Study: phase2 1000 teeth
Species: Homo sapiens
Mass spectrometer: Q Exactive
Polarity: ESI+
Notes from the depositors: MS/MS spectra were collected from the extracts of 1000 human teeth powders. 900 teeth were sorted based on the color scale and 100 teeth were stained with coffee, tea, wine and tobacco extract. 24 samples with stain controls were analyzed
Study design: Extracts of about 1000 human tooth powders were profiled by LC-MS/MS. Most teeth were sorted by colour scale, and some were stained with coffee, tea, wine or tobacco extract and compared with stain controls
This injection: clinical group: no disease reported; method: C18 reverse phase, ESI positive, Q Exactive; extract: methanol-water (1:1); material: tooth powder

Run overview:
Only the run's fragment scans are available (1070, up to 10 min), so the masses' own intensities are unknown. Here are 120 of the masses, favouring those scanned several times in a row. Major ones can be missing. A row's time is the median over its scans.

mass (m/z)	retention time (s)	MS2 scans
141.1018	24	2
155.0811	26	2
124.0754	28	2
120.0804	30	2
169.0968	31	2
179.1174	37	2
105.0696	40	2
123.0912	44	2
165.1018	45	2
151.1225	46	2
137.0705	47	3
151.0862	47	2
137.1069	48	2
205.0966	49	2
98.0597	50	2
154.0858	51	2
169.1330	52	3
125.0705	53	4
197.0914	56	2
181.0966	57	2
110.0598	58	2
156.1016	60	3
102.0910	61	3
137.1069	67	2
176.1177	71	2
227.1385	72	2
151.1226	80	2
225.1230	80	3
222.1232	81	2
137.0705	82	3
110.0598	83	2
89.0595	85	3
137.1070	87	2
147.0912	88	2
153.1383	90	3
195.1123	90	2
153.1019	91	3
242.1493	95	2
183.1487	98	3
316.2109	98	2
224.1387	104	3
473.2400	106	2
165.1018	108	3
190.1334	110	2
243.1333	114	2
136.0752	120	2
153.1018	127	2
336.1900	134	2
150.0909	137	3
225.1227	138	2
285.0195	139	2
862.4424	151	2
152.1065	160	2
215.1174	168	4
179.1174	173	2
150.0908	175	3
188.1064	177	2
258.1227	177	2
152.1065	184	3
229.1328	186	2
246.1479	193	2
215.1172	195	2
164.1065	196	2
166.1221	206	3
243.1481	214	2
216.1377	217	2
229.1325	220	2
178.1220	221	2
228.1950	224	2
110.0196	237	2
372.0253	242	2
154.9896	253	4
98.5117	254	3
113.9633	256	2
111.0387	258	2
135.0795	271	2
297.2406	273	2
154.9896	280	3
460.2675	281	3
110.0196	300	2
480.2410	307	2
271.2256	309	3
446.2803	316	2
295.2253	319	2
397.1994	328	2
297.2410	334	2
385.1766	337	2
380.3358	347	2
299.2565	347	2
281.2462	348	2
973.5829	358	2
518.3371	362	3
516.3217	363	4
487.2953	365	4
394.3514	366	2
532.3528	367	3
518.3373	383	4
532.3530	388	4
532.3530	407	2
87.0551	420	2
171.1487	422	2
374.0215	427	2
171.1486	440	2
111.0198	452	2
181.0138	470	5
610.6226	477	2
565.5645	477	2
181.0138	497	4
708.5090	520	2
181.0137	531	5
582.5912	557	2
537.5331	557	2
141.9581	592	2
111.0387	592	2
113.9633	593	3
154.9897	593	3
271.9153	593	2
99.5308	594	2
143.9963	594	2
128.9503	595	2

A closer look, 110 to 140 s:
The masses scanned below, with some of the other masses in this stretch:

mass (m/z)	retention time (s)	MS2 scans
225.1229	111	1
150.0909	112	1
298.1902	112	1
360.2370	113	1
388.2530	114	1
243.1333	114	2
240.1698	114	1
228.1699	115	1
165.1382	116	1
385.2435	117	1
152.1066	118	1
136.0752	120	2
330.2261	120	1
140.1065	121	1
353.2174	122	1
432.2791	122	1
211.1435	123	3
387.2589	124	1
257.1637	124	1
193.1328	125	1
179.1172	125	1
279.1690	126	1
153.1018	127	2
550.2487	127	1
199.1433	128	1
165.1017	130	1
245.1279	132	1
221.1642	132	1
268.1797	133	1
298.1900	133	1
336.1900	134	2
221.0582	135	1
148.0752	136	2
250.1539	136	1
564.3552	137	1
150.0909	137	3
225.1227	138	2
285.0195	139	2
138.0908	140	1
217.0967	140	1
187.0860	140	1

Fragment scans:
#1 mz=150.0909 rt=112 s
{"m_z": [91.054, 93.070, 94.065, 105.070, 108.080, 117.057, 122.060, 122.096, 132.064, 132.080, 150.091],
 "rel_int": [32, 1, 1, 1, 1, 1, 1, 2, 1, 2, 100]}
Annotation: The ion is C9H12NO+. Class: Benzene and substituted derivatives.
Annotated peaks: 150.091: C9H12NO+ (precursor) | 132.080: C9H10N+ loss of H2O | 122.096: C8H12N+ loss of CO | 91.054: C7H7+ loss of C2H5NO

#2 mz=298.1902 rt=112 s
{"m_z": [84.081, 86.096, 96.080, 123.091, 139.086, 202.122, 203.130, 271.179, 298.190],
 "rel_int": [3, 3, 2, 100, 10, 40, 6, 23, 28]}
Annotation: Ion formula probably C18H24N3O+.
Annotated peaks: 298.190: C18H24N3O+ (precursor) | 271.179: C17H23N2O+ loss of HCN | 202.122: C13H16NO+ loss of C5H8N2 | 139.086: C7H11N2O+ | 123.091: C7H11N2+

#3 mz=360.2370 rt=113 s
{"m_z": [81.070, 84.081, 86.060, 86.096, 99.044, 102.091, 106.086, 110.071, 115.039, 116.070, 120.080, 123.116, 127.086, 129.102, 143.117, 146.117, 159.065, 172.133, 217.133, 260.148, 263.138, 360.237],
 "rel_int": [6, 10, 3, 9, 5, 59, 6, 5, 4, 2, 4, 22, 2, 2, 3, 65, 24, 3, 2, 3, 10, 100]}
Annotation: Ion C18H34NO6+, likely [M+H]+ of C18H33NO6; structure open.
Ranked candidates for C18H33NO6 [M+H]+: COC(=O)CCC(=O)OC1CC(C)(C)N(OCC(C)(C)O)C(C)(C)C1, p=0.04 | CC(C)(O)CON1C(C)(C)CC(OC(=O)CCCC(=O)O)CC1(C)C, p=0.03 | CC1(C)CC(O)CC(C)(C)N1CCOCCOC(=O)CCCC(=O)O (in silico), p=0.03 | other, p=0.90
Annotated peaks: 360.237: C18H34NO6+ (precursor) | 172.133: C9H18NO2+ | 159.065: C7H11O4+ | 146.117: C7H16NO2+ | 123.116: C9H15+ | 120.080: C8H10N+ | 115.039: C5H7O3+ | 106.086: C4H12NO2+ | 102.091: C5H12NO+ | 99.044: C5H7O2+ | 86.096: C5H12N+ | 86.060: C4H8NO+ | 84.081: C5H10N+ | 81.070: C6H9+

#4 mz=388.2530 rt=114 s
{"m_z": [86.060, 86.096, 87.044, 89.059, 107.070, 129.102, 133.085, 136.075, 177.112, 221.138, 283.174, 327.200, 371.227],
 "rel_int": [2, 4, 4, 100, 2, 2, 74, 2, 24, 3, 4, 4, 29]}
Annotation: C16H34O9, seen as [M+NH4]+; assigned to Octaethylene glycol, OCCOCCOCCOCCOCCOCCOCCOCCO. Class: Organooxygen compounds.
Ranked candidates for C16H34O9 [M+NH4]+: Octaethylene glycol, OCCOCCOCCOCCOCCOCCOCCOCCO, p=0.90 | other, p=0.10
Annotated peaks: 371.227: C16H35O9+ loss of NH3 | 177.112: C8H17O4+ | 133.085: C6H13O3+ | 89.059: C4H9O2+

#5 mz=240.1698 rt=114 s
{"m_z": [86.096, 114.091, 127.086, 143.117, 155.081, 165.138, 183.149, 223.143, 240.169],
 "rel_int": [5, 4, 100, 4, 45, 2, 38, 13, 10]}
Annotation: The ion is C12H22N3O2+. Class: Carboxylic acids and derivatives.
Annotated peaks: 240.169: C12H22N3O2+ (precursor) | 223.143: C12H19N2O2+ loss of NH3 | 183.149: C10H19N2O+ loss of C2H3NO | 155.081: C7H11N2O2+ loss of C5H11N | 143.117: C7H15N2O+ loss of C5H7NO | 127.086: C6H11N2O+ | 86.096: C5H12N+

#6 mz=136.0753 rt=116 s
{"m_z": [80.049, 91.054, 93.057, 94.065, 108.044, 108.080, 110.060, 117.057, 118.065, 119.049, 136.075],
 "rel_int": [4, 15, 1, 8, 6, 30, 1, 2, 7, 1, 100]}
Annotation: The ion is C8H10NO+.
Annotated peaks: 136.075: C8H10NO+ (precursor) | 118.065: C8H8N+ loss of H2O | 108.080: C7H10N+ loss of CO | 108.044: C6H6NO+ loss of C2H4 | 94.065: C6H8N+ loss of C2H2O | 91.054: C7H7+ loss of CH3NO | 80.049: C5H6N+ loss of C3H4O

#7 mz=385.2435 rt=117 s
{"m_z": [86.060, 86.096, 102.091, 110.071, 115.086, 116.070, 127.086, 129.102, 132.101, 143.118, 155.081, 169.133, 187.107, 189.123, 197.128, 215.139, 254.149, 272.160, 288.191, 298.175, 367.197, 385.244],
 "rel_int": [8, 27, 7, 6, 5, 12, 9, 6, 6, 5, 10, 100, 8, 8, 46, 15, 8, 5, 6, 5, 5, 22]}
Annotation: Ion C18H33N4O5+, likely [M+H]+ of C18H32N4O5; structure open. Class: Polypeptides.
Ranked candidates for C18H32N4O5 [M+H]+: CCC(C)C(NC(=O)CNC(=O)C(NC(=O)C1CCCN1)C(C)C)C(=O)O (in silico), p=0.06 | CC(C)CC(NC(=O)CNC(=O)C(NC(=O)C1CCCN1)C(C)C)C(=O)O (in silico), p=0.04 | other, p=0.90
Annotated peaks: 385.244: C18H33N4O5+ (precursor) | 298.175: C14H24N3O4+ loss of C4H9NO | 288.191: C13H26N3O4+ loss of C5H7NO | 272.160: C12H22N3O4+ | 254.149: C12H20N3O3+ | 215.139: C10H19N2O3+ | 197.128: C10H17N2O2+ | 189.123: C8H17N2O3+ | 187.107: C8H15N2O3+ | 169.133: C9H17N2O+ | 155.081: C7H11N2O2+ | 143.118: C7H15N2O+ | 132.101: C6H14NO2+ | 129.102: C6H13N2O+ | 127.086: C6H11N2O+ | 116.070: C5H10NO2+ | 115.086: C5H11N2O+ | 110.071: C5H8N3+ | 102.091: C5H12NO+ | 86.096: C5H12N+ | 86.060: C4H8NO+

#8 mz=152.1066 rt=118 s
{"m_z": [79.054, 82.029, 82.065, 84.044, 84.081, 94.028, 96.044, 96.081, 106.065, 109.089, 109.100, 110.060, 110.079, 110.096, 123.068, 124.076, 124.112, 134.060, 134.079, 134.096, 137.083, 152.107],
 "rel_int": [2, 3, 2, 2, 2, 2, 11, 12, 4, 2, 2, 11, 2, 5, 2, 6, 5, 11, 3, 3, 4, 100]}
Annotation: The ion is C9H14NO+.
Annotated peaks: 152.107: C9H14NO+ (precursor) | 137.083: C8H11NO+• | 134.096: C9H12N+ loss of H2O | 124.112: C8H14N+ loss of CO | 124.076: C7H10NO+ loss of C2H4 | 123.068: C7H9NO+• | 110.096: C7H12N+ loss of C2H2O | 110.060: C6H8NO+ loss of C3H6 | 109.100: C8H13+ loss of HNCO | 106.065: C7H8N+ loss of C2H6O | 96.081: C6H10N+ loss of C3H4O | 96.044: C5H6NO+ loss of C4H8 | 94.028: C5H4NO+ loss of C4H10 | 84.081: C5H10N+ loss of C4H4O | 84.044: C4H6NO+ loss of C5H8 | 82.065: C5H8N+ loss of C4H6O | 82.029: C4H4NO+ loss of C5H10 | 79.054: C6H7+ loss of C3H7NO

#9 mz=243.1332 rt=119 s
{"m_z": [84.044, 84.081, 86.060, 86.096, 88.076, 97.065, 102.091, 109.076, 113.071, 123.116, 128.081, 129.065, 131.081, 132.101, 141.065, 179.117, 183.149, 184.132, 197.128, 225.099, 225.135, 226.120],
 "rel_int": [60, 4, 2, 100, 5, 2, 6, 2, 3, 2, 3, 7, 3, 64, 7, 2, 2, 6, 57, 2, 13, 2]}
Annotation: Ion C11H19N2O4+, likely [M+H]+ of C11H18N2O4; structure open. Class: Carboxylic acids and derivatives.
Ranked candidates for C11H18N2O4 [M+H]+: Pyroglutamylleucine, CC(C)CC(NC(=O)C1CCC(=O)N1)C(=O)O, p=0.13 | CC(C)CC1NC(=O)C(CCC(=O)O)NC1=O, p=0.03 | other, p=0.84
Annotated peaks: 197.128: C10H17N2O2+ loss of CH2O2 | 184.132: C10H18NO2+ loss of CHNO2 | 141.065: C6H9N2O2+ | 132.101: C6H14NO2+ | 129.065: C5H9N2O2+ | 102.091: C5H12NO+ | 88.076: C4H10NO+ | 86.096: C5H12N+ | 84.081: C5H10N+ | 84.044: C4H6NO+

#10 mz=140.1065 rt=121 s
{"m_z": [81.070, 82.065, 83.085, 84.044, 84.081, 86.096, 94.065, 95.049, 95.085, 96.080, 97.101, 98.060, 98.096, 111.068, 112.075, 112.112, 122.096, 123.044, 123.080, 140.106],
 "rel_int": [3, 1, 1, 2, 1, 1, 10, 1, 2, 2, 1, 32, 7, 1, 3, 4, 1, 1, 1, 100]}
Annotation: The ion is C8H14NO+.
Annotated peaks: 140.106: C8H14NO+ (precursor) | 112.112: C7H14N+ loss of CO | 112.075: C6H10NO+ loss of C2H4 | 98.096: C6H12N+ loss of C2H2O | 98.060: C5H8NO+ loss of C3H6 | 96.080: C6H10N+ loss of C2H4O | 95.085: C7H11+ loss of CH3NO | 94.065: C6H8N+ loss of C2H6O | 84.081: C5H10N+ loss of C3H4O | 84.044: C4H6NO+ loss of C4H8 | 81.070: C6H9+ loss of C2H5NO

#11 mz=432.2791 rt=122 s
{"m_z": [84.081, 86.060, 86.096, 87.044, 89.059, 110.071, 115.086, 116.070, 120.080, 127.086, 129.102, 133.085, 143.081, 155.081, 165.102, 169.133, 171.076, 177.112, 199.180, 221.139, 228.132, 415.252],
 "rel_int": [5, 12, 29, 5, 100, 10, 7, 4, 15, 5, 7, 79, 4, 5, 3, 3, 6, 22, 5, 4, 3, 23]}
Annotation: The ion is C18H42NO10+. Class: Organooxygen compounds.
Annotated peaks: 415.252: C18H39O10+ loss of NH3 | 221.139: C10H21O5+ | 177.112: C8H17O4+ | 133.085: C6H13O3+ | 89.059: C4H9O2+ | 87.044: C4H7O2+

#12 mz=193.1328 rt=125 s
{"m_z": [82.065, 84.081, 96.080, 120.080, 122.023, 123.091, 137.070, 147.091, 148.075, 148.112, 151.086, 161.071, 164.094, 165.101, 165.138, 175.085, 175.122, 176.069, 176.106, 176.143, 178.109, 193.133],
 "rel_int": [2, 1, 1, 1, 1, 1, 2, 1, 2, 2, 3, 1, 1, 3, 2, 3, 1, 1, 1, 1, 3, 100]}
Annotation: Ion C11H17N2O+, likely [M+H]+ of C11H16N2O; structure open.
Annotated peaks: 193.133: C11H17N2O+ (precursor) | 178.109: C10H14N2O+• | 176.106: C11H14NO+ loss of NH3 | 175.122: C11H15N2+ loss of H2O | 165.138: C10H17N2+ loss of CO | 165.101: C9H13N2O+ loss of C2H4 | 164.094: C9H12N2O+• | 151.086: C8H11N2O+ loss of C3H6 | 148.112: C10H14N+ loss of CH3NO | 148.075: C9H10NO+ loss of C2H7N | 147.091: C9H11N2+ loss of C2H6O | 137.070: C7H9N2O+ loss of C4H8 | 123.091: C7H11N2+ loss of C4H6O | 120.080: C8H10N+ loss of C3H7NO | 96.080: C6H10N+ loss of C5H7NO | 84.081: C5H10N+ | 82.065: C5H8N+

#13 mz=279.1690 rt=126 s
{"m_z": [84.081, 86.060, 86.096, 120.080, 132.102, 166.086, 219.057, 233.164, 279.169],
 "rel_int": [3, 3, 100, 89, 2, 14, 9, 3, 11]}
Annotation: Level 3: C15H22N2O3 | [M+H]+ | H-Leu-Phe-OH or isomer | CC(C)CC(N)C(=O)NC(Cc1ccccc1)C(=O)O. (Organic acids and derivatives > Carboxylic acids and derivatives).
Annotated peaks: 279.169: C15H23N2O3+ (precursor) | 166.086: C9H12NO2+ | 120.080: C8H10N+ | 86.096: C5H12N+ | 84.081: C5H10N+

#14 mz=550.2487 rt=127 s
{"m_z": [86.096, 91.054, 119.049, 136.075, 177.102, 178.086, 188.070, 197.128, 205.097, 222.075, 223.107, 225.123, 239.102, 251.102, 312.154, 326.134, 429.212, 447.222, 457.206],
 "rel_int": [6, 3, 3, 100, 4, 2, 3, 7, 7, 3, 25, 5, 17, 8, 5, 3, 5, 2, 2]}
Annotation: Ion C25H36N5O9+, likely [M+H]+ of C25H35N5O9; structure open. Class: Polypeptides.
Ranked candidates for C25H35N5O9 [M+H]+: CC(C)CC(NC(=O)C1CCC(=O)N1)C(=O)NC(CO)C(=O)NC(Cc1ccc(O)cc1)C(=O)NCC(=O)O (in silico), p=0.12 | CCC(C)C(NC(=O)C1CCC(=O)N1)C(=O)NC(CO)C(=O)NC(Cc1ccc(O)cc1)C(=O)NCC(=O)O (in silico), p=0.04 | other, p=0.84
Annotated peaks: 312.154: C14H22N3O5+ | 251.102: C12H15N2O4+ | 239.102: C11H15N2O4+ | 225.123: C11H17N2O3+ | 223.107: C11H15N2O3+ | 205.097: C11H13N2O2+ | 197.128: C10H17N2O2+ | 136.075: C8H10NO+ | 86.096: C5H12N+

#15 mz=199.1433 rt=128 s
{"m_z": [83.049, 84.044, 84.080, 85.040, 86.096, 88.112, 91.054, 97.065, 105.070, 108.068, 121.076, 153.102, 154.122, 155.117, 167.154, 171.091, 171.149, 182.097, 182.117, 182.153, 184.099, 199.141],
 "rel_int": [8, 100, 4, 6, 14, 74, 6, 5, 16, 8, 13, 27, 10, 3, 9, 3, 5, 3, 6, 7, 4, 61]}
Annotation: The ion is C10H19N2O2+. Class: Carboxylic acids and derivatives.
Annotated peaks: 199.141: C10H19N2O2+ (precursor) | 182.117: C10H16NO2+ loss of NH3 | 171.149: C9H19N2O+ loss of CO | 154.122: C9H16NO+ loss of CH3NO | 153.102: C8H13N2O+ loss of C2H6O | 121.076: C7H9N2+ | 105.070: C8H9+ | 97.065: C6H9O+ | 91.054: C7H7+ | 88.112: C5H14N+ | 86.096: C5H12N+ | 85.040: C3H5N2O+ | 84.080: C5H10N+ | 84.044: C4H6NO+ | 83.049: C5H7O+

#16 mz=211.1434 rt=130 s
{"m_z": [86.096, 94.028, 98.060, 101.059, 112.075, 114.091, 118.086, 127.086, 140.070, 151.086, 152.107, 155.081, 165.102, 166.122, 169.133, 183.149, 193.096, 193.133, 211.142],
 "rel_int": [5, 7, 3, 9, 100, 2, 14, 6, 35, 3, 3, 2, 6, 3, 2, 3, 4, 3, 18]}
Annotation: The ion is C11H19N2O2+.
Annotated peaks: 211.142: C11H19N2O2+ (precursor) | 165.102: C9H13N2O+ loss of C2H6O | 140.070: C7H10NO2+ loss of C4H9N | 127.086: C6H11N2O+ loss of C5H8O | 118.086: C5H12NO2+ loss of C6H7N | 112.075: C6H10NO+ loss of C5H9NO | 101.059: C5H9O2+ | 94.028: C5H4NO+ | 86.096: C5H12N+

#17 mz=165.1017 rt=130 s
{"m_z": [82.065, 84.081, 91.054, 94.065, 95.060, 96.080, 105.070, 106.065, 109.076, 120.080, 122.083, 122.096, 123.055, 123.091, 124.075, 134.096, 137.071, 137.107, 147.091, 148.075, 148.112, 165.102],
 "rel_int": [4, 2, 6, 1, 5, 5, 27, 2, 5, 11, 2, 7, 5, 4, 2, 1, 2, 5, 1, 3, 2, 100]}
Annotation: The ion is C9H13N2O+.
Annotated peaks: 165.102: C9H13N2O+ (precursor) | 148.075: C9H10NO+ loss of NH3 | 147.091: C9H11N2+ loss of H2O | 137.107: C8H13N2+ loss of CO | 137.071: C7H9N2O+ loss of C2H4 | 124.075: C7H10NO+ loss of C2H3N | 123.091: C7H11N2+ loss of C2H2O | 123.055: C6H7N2O+ loss of C3H6 | 122.096: C8H12N+ loss of HNCO | 120.080: C8H10N+ loss of CH3NO | 109.076: C6H9N2+ loss of C3H4O | 106.065: C7H8N+ loss of C2H5NO | 105.070: C8H9+ loss of CH4N2O | 96.080: C6H10N+ loss of C3H3NO | 95.060: C5H7N2+ loss of C4H6O | 94.065: C6H8N+ loss of C3H5NO | 91.054: C7H7+ loss of C2H6N2O | 84.081: C5H10N+ loss of C4H3NO | 82.065: C5H8N+ loss of C4H5NO

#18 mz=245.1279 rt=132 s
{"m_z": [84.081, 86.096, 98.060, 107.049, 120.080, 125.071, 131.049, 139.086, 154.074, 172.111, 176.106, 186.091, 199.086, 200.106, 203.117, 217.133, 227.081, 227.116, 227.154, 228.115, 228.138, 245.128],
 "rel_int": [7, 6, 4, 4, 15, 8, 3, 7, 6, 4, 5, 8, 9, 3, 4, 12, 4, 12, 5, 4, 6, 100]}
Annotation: The ion is C14H17N2O2+.
Annotated peaks: 245.128: C14H17N2O2+ (precursor) | 227.116: C14H15N2O+ loss of H2O | 217.133: C13H17N2O+ loss of CO | 203.117: C12H15N2O+ loss of C2H2O | 200.106: C13H14NO+ loss of CH3NO | 199.086: C12H11N2O+ loss of C2H6O | 186.091: C12H12NO+ loss of C2H5NO | 176.106: C11H14NO+ loss of C3H3NO | 172.111: C12H14N+ loss of C2H3NO2 | 154.074: C7H10N2O2+• | 139.086: C7H11N2O+ | 131.049: C9H7O+ | 125.071: C6H9N2O+ | 120.080: C8H10N+ | 107.049: C7H7O+ | 98.060: C5H8NO+ | 86.096: C5H12N+ | 84.081: C5H10N+

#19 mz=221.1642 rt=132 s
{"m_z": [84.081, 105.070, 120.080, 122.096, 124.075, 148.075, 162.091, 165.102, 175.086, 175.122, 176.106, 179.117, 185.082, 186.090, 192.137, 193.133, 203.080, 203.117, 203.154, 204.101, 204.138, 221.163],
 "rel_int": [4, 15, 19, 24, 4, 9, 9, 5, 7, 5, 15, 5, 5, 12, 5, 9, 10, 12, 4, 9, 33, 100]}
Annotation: Ion C13H21N2O+, likely [M+H]+ of C13H20N2O; structure open.
Annotated peaks: 221.163: C13H21N2O+ (precursor) | 204.138: C13H18NO+ loss of NH3 | 203.154: C13H19N2+ loss of H2O | 193.133: C11H17N2O+ loss of C2H4 | 192.137: C12H18NO+ loss of CH3N | 179.117: C10H15N2O+ loss of C3H6 | 176.106: C11H14NO+ loss of C2H7N | 175.122: C11H15N2+ loss of C2H6O | 165.102: C9H13N2O+ loss of C4H8 | 162.091: C10H12NO+ loss of C3H9N | 148.075: C9H10NO+ loss of C4H11N | 124.075: C7H10NO+ loss of C6H11N | 122.096: C8H12N+ loss of C5H9NO | 120.080: C8H10N+ | 105.070: C8H9+ | 84.081: C5H10N+

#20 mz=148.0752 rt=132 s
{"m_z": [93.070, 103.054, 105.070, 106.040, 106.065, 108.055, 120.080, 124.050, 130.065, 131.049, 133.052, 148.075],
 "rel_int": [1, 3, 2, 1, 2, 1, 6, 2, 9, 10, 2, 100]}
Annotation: The ion is C9H10NO+.
Annotated peaks: 148.075: C9H10NO+ (precursor) | 131.049: C9H7O+ loss of NH3 | 130.065: C9H8N+ loss of H2O | 120.080: C8H10N+ loss of CO | 106.065: C7H8N+ loss of C2H2O | 105.070: C8H9+ loss of HNCO | 103.054: C8H7+ loss of CH3NO | 93.070: C7H9+ loss of C2HNO

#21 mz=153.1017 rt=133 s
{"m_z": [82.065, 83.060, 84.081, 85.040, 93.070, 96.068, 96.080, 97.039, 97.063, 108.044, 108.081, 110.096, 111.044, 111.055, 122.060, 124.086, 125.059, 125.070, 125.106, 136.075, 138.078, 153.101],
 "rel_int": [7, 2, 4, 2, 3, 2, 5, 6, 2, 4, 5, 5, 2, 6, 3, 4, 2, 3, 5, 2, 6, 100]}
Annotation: The ion is C8H13N2O+.
Annotated peaks: 153.101: C8H13N2O+ (precursor) | 138.078: C7H10N2O+• | 136.075: C8H10NO+ loss of NH3 | 125.106: C7H13N2+ loss of CO | 125.070: C6H9N2O+ loss of C2H4 | 122.060: C7H8NO+ loss of CH5N | 111.055: C5H7N2O+ loss of C3H6 | 110.096: C7H12N+ loss of HNCO | 108.081: C7H10N+ loss of CH3NO | 108.044: C6H6NO+ loss of C2H7N | 97.039: C4H5N2O+ loss of C4H8 | 96.080: C6H10N+ loss of C2H3NO | 93.070: C7H9+ loss of CH4N2O | 85.040: C3H5N2O+ loss of C5H8 | 84.081: C5H10N+ loss of C3H3NO | 83.060: C4H7N2+ loss of C4H6O | 82.065: C5H8N+ loss of C3H5NO

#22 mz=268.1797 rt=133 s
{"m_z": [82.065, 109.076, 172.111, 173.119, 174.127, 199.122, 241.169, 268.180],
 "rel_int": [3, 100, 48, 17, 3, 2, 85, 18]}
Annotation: The ion is C17H22N3+.
Annotated peaks: 268.180: C17H22N3+ (precursor) | 241.169: C16H21N2+ loss of HCN | 173.119: C12H15N+• | 172.111: C12H14N+ loss of C5H8N2 | 109.076: C6H9N2+

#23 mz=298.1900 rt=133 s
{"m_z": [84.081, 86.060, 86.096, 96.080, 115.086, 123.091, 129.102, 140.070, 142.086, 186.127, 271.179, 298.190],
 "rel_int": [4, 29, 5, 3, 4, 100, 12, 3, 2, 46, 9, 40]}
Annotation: Ion formula probably C18H24N3O+. This ion alone may not settle the call.
Annotated peaks: 298.190: C18H24N3O+ (precursor) | 271.179: C17H23N2O+ loss of HCN | 186.127: C13H16N+ | 129.102: C6H13N2O+ | 123.091: C7H11N2+ | 86.096: C5H12N+ | 86.060: C4H8NO+

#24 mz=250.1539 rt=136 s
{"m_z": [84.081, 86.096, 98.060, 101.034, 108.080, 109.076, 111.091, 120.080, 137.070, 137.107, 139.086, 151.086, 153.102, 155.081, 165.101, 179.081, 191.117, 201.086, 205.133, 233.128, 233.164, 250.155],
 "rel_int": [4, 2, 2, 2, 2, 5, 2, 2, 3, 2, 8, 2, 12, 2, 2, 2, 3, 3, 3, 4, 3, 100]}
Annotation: The ion is C13H20N3O2+.
Annotated peaks: 250.155: C13H20N3O2+ (precursor) | 233.128: C13H17N2O2+ loss of NH3 | 205.133: C12H17N2O+ loss of CH3NO | 191.117: C11H15N2O+ loss of C2H5NO | 179.081: C9H11N2O2+ loss of C4H9N | 165.101: C9H13N2O+ loss of C4H7NO | 155.081: C7H11N2O2+ loss of C6H9N | 153.102: C8H13N2O+ loss of C5H7NO | 151.086: C8H11N2O+ loss of C5H9NO | 139.086: C7H11N2O+ | 137.107: C8H13N2+ | 137.070: C7H9N2O+ | 120.080: C8H10N+ | 111.091: C6H11N2+ | 109.076: C6H9N2+ | 108.080: C7H10N+ | 101.034: C3H5N2O2+ | 98.060: C5H8NO+ | 86.096: C5H12N+ | 84.081: C5H10N+

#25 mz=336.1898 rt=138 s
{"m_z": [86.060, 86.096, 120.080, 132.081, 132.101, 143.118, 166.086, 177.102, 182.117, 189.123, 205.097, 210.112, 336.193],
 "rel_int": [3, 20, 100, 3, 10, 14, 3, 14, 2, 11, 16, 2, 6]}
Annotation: Ion C17H26N3O4+, likely [M+H]+ of C17H25N3O4; structure open.
Ranked candidates for C17H25N3O4 [M+H]+: Gly-Phe-Leu, CC(C)CC(NC(=O)C(Cc1ccccc1)NC(=O)CN)C(=O)O, p=0.20 | Gly-Phe-Ile, CCC(C)C(NC(=O)C(Cc1ccccc1)NC(=O)CN)C(=O)O, p=0.06 | Phe-Gly-Leu, CC(C)CC(NC(=O)CNC(=O)C(N)Cc1ccccc1)C(=O)O, p=0.03 | other, p=0.71
Annotated peaks: 336.193: C17H26N3O4+ (precursor) | 205.097: C11H13N2O2+ | 189.123: C8H17N2O3+ | 177.102: C10H13N2O+ | 143.118: C7H15N2O+ | 132.101: C6H14NO2+ | 120.080: C8H10N+ | 86.096: C5H12N+

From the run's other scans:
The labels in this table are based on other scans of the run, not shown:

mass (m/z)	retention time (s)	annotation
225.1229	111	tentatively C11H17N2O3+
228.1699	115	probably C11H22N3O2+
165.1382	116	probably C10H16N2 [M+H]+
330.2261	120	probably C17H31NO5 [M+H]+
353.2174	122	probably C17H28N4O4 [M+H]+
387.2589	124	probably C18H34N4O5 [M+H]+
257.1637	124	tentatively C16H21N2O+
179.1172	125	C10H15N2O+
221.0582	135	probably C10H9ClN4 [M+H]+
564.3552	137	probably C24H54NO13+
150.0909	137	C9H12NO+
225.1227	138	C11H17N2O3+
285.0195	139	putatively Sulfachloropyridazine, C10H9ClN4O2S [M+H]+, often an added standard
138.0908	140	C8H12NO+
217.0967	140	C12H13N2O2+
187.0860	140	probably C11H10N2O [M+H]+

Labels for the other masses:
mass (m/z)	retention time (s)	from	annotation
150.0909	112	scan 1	C9H12NO+
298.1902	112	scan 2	tentatively C18H24N3O+
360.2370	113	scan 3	probably C18H33NO6 [M+H]+
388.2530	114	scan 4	Octaethylene glycol, C16H34O9 [M+NH4]+, usually a lab contaminant
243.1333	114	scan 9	probably C11H18N2O4 [M+H]+
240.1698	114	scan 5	C12H22N3O2+
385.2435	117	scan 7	probably C18H32N4O5 [M+H]+
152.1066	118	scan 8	C9H14NO+
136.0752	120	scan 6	C8H10NO+
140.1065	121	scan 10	C8H14NO+
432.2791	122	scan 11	C18H42NO10+
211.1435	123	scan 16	C11H19N2O2+
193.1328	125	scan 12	probably C11H16N2O [M+H]+
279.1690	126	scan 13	tentatively H-Leu-Phe-OH or an isomer, C15H22N2O3 [M+H]+
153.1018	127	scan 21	C8H13N2O+
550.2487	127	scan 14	probably C25H35N5O9 [M+H]+
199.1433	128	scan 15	C10H19N2O2+
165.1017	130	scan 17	C9H13N2O+
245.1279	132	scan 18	C14H17N2O2+
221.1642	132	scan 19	probably C13H20N2O [M+H]+
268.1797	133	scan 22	C17H22N3+
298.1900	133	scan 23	tentatively C18H24N3O+
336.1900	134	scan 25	probably C17H25N3O4 [M+H]+
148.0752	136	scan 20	C9H10NO+
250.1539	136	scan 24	C13H20N3O2+